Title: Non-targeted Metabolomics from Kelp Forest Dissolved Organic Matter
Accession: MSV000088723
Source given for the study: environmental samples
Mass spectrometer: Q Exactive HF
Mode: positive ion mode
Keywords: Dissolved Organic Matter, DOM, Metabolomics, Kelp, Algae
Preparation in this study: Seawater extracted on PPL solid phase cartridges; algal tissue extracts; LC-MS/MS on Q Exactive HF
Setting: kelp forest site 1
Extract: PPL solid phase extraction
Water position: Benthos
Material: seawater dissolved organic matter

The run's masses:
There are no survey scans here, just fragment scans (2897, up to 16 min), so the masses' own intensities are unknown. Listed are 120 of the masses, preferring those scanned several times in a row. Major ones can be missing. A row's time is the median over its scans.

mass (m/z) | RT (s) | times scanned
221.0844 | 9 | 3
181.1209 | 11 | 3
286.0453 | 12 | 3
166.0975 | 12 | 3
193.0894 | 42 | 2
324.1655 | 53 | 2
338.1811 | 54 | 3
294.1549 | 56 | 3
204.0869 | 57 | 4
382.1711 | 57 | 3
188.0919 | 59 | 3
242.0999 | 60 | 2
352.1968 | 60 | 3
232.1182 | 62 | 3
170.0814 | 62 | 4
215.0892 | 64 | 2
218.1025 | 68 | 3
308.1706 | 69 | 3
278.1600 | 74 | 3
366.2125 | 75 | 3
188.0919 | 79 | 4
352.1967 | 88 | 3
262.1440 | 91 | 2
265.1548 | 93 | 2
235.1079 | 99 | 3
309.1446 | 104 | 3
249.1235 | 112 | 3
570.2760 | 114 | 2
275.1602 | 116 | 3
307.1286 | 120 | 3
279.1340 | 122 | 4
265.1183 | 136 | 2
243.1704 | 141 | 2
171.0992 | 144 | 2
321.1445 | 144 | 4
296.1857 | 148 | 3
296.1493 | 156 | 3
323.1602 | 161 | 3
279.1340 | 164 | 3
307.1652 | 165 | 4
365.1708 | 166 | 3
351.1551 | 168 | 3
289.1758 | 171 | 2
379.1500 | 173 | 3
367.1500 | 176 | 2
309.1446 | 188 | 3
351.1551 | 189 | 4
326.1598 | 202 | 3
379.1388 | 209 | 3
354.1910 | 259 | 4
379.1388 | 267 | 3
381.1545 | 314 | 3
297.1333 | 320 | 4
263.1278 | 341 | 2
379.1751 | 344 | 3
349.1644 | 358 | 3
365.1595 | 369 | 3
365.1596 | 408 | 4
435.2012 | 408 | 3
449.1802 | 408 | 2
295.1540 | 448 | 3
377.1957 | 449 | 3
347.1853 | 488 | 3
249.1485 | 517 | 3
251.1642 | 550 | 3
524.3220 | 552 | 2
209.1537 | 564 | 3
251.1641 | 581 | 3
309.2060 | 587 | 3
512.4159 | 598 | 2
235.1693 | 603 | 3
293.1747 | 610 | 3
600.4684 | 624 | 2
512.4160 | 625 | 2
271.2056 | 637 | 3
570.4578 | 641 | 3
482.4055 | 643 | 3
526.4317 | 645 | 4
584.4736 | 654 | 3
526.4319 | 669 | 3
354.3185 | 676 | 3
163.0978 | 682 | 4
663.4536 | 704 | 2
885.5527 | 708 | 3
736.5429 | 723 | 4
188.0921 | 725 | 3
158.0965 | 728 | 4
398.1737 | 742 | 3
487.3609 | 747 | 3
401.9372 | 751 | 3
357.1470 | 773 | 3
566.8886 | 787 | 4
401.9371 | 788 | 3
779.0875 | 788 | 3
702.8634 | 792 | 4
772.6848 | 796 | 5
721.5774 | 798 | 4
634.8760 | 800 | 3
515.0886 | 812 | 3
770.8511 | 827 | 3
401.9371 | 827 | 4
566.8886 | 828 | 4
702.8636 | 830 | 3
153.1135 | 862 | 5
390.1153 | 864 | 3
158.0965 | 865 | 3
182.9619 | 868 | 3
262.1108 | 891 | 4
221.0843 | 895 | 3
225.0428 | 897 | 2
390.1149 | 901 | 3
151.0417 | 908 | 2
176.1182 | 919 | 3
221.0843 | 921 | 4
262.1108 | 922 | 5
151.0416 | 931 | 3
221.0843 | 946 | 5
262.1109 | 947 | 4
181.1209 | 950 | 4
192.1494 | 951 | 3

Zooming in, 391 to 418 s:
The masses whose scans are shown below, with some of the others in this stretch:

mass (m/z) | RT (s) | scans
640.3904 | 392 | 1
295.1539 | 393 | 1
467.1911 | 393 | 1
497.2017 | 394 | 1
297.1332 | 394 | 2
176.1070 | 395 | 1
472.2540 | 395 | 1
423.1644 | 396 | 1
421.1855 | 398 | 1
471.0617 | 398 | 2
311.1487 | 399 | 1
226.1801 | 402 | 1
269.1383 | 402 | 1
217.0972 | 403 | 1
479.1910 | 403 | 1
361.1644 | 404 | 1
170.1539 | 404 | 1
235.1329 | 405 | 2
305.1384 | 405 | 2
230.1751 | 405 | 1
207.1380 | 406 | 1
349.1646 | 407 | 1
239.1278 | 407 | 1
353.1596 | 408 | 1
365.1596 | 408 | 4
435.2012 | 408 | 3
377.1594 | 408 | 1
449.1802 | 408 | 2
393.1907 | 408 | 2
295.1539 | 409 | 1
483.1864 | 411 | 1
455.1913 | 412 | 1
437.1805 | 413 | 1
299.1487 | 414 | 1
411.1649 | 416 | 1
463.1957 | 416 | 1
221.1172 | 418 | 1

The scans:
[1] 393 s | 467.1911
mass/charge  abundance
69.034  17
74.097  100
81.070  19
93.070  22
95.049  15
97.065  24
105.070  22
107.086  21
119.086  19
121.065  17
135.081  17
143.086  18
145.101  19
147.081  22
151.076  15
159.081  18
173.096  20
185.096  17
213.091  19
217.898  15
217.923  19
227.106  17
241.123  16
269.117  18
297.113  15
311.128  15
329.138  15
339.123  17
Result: Neutral losses: C12H20O10 to 143.086. Ion formula probably C23H31O10+. Confidence 0.57.

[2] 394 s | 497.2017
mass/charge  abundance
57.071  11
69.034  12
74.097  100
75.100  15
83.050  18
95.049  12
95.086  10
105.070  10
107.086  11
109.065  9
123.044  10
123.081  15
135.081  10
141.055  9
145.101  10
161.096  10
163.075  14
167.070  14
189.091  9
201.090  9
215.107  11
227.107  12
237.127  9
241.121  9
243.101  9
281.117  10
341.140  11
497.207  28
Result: Ion formula probably C24H33O11+. Confidence 0.54.

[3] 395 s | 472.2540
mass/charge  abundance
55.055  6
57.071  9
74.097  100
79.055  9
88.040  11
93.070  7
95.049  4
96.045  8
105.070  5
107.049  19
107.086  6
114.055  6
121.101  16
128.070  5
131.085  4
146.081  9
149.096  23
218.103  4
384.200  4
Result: Fragments with one fitting formula: 149.096 C10H13O+, 121.101 C9H13+, 107.049 C7H7O+, 88.040 C3H6NO2+, 74.097 C4H12N+. Formula candidates: C23H38NO9+ 0.82. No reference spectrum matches.

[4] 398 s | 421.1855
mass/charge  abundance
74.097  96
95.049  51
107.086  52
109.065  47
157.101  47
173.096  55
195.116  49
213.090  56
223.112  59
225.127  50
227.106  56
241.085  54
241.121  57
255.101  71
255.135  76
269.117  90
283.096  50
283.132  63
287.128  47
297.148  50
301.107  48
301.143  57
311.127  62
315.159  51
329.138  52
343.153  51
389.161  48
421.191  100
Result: Neutral losses: CH4O to 389.161. Ion C22H29O8+, likely [M+H]+ of C22H28O8; structure open. Confidence 0.83.

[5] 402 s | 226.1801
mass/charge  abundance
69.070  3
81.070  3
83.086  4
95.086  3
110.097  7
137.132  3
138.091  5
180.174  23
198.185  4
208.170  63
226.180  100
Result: Neutral losses: H2O to 208.170, CH2O2 to 180.174. Assigned product ions: 208.170 C13H22NO+, 198.185 C12H24NO+, 180.174 C12H22N+, 138.091 C8H12NO+, 110.097 C7H12N+, 83.086 C6H11+. Ion C13H24NO2+, likely [M+H]+ of C13H23NO2; structure open. Confidence 0.86.

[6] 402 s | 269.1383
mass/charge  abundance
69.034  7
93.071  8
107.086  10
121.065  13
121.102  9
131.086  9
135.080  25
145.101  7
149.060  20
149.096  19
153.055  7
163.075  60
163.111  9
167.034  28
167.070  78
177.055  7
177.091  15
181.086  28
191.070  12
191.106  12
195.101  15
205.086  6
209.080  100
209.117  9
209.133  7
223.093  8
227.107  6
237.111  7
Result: Neutral losses: C6H10O5 to 107.086. Peaks explained: 167.070 C9H11O3+, 163.075 C10H11O2+. Ion C14H21O5+, likely [M+H]+ of C14H20O5; structure open. Confidence 0.90.

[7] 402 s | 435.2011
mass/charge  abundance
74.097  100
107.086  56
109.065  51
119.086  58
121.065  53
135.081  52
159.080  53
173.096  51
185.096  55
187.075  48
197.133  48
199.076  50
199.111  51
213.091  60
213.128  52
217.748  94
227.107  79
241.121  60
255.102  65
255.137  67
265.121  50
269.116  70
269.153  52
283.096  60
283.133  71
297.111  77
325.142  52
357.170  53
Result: Neutral losses: C6H12O6 to 255.137. Fragment formulas: 283.133 C18H19O3+, 255.102 C16H15O3+, 227.107 C15H15O2+, 213.091 C14H13O2+, 119.086 C9H11+, 107.086 C8H11+. Ion formula probably C23H31O8+. Confidence 0.59.

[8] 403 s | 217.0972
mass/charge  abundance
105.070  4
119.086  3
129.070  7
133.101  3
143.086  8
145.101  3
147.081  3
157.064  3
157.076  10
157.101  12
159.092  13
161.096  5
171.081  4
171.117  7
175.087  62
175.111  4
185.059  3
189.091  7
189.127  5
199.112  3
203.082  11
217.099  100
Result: Neutral losses: C2H2O to 175.087, C2H4O2 to 157.076. Ion C12H13N2O2+, likely [M+H]+ of C12H12N2O2; structure open. This scan alone may not settle the call. Confidence 0.74.

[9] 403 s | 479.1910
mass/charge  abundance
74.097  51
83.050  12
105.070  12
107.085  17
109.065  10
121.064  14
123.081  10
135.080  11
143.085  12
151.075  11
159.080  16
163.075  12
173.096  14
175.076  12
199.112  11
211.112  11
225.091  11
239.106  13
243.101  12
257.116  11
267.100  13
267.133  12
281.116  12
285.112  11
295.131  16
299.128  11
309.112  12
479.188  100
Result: Neutral losses: C6H12O6 to 299.128. Fragments with one fitting formula: 159.080 C11H11O+, 107.085 C8H11+, 105.070 C8H9+, 83.050 C5H7O+, 74.097 C4H12N+. No formula scored well. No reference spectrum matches.

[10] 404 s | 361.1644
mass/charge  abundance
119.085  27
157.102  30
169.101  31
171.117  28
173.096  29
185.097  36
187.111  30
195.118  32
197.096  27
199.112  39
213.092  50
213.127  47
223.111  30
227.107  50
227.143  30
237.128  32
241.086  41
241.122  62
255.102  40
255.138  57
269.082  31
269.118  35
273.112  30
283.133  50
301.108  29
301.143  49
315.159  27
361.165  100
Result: Neutral losses: CH2O2 to 315.159, C2H4O2 to 301.143, C6H10O5 to 199.112. Peaks explained: 301.143 C18H21O4+, 283.133 C18H19O3+, 255.138 C17H19O2+, 241.122 C16H17O2+, 227.107 C15H15O2+, 213.092 C14H13O2+. Ion C20H25O6+, likely [M+H]+ of C20H24O6; structure open. Confidence 0.85.

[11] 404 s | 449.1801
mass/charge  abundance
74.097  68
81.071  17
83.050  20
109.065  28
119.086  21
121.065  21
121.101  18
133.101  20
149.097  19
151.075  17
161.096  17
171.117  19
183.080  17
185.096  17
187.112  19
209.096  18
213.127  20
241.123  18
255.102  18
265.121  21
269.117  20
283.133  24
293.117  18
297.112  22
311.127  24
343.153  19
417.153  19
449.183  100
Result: Neutral losses: C6H12O6 to 269.117. Fragments with one fitting formula: 133.101 C10H13+, 121.065 C8H9O+, 119.086 C9H11+, 109.065 C7H9O+, 74.097 C4H12N+. No formula scored well. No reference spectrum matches.

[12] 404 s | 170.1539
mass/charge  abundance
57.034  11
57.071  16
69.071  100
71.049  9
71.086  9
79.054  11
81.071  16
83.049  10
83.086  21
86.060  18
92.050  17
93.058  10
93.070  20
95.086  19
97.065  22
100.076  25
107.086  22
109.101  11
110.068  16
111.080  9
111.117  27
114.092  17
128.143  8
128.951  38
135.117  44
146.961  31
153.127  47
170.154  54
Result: Neutral losses: NH3 to 153.127, H2O + NH3 to 135.117, C4H8 to 114.092. Assigned product ions: 153.127 C10H17O+, 135.117 C10H15+, 111.117 C8H15+, 100.076 C5H10NO+, 97.065 C6H9O+, 69.071 C5H9+. Ion C10H20NO+, likely [M+H]+ of C10H19NO; structure open. Confidence 0.74.

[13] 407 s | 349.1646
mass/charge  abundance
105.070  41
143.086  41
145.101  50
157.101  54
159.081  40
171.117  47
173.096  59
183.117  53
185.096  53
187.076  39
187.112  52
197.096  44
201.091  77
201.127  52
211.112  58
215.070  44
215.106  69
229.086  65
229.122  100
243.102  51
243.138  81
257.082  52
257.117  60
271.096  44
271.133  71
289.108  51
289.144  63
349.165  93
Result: Neutral losses: C2H4O2 to 289.144, C6H10O5 to 187.112. Fragments: 243.138 C16H19O2+, 229.122 C15H17O2+. Ion C19H25O6+, likely [M+H]+ of C19H24O6; structure open. Confidence 0.83.

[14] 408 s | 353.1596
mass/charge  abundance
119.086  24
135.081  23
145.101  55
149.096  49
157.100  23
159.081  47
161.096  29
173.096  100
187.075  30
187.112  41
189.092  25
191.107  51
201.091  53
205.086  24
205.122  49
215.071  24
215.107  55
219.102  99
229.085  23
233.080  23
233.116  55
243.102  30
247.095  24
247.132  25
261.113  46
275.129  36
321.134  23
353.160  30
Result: Neutral losses: CH4O to 321.134, C6H10O5 to 191.107, C6H12O6 to 173.096. Ion C18H25O7+, likely [M+H]+ of C18H24O7; structure open. Confidence 0.88.

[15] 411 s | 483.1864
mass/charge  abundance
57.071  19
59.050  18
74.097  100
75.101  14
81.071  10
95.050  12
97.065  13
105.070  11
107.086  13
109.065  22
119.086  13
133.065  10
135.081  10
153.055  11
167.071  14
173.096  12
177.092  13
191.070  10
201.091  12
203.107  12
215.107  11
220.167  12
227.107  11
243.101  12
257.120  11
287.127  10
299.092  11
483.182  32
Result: Fragments with one fitting formula: 167.071 C9H11O3+, 119.086 C9H11+, 109.065 C7H9O+, 107.086 C8H11+, 97.065 C6H9O+. No formula scored well. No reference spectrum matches.

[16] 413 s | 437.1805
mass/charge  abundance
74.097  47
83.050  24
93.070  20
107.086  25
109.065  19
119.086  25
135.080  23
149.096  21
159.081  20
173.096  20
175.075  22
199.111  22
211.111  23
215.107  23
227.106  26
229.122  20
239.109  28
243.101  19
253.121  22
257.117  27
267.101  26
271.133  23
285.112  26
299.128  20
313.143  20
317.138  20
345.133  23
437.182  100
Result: Neutral losses: C6H12O6 to 257.117. Assigned ions: 285.112 C17H17O4+, 257.117 C16H17O3+, 119.086 C9H11+. Ion formula probably C22H29O9+. Confidence 0.59.

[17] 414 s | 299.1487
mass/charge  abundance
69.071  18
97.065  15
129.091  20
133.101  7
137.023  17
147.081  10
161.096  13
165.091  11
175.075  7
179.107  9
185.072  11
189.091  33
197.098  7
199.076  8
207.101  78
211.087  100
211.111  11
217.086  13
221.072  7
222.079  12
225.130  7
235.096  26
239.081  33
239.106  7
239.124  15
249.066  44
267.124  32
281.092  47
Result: Neutral losses: CH4O to 267.124. Assigned product ions: 207.101 C12H15O3+, 189.091 C12H13O2+. Ion formula probably C15H23O6+. Confidence 0.67.

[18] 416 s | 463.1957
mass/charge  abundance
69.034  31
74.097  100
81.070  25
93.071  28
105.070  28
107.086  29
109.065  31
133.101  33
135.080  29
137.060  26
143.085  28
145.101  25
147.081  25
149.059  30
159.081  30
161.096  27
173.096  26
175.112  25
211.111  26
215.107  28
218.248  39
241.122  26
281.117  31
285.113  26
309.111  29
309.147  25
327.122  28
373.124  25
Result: Fragments with one fitting formula: 135.080 C9H11O+, 133.101 C10H13+, 109.065 C7H9O+, 107.086 C8H11+, 69.034 C4H5O+. No formula scored well. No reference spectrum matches.

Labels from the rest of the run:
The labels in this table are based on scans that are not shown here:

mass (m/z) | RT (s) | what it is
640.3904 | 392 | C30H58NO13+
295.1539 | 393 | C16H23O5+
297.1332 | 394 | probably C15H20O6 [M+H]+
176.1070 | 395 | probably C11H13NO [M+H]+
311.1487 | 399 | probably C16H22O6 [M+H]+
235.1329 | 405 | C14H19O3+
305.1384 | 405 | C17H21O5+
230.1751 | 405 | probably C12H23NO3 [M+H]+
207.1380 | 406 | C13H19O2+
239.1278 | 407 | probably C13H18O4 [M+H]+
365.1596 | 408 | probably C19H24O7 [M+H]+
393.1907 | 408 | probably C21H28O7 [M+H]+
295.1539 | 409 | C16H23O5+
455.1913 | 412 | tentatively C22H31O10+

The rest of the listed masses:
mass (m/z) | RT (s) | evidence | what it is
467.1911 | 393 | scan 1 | tentatively C23H31O10+
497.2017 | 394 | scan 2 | tentatively C24H33O11+
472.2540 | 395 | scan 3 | no label
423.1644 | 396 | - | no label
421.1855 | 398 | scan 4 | probably C22H28O8 [M+H]+
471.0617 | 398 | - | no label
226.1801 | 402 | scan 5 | probably C13H23NO2 [M+H]+
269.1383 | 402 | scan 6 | probably C14H20O5 [M+H]+
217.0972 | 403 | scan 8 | probably C12H12N2O2 [M+H]+
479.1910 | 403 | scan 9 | no label
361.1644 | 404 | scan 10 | probably C20H24O6 [M+H]+
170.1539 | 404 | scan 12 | probably C10H19NO [M+H]+
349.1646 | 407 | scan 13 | probably C19H24O6 [M+H]+
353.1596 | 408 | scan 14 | probably C18H24O7 [M+H]+
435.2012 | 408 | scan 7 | tentatively C23H31O8+
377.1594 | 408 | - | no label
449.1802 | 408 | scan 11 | no label
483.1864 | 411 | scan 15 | no label
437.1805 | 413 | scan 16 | tentatively C22H29O9+
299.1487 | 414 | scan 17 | tentatively C15H23O6+
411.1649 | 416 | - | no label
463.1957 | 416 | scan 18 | no label
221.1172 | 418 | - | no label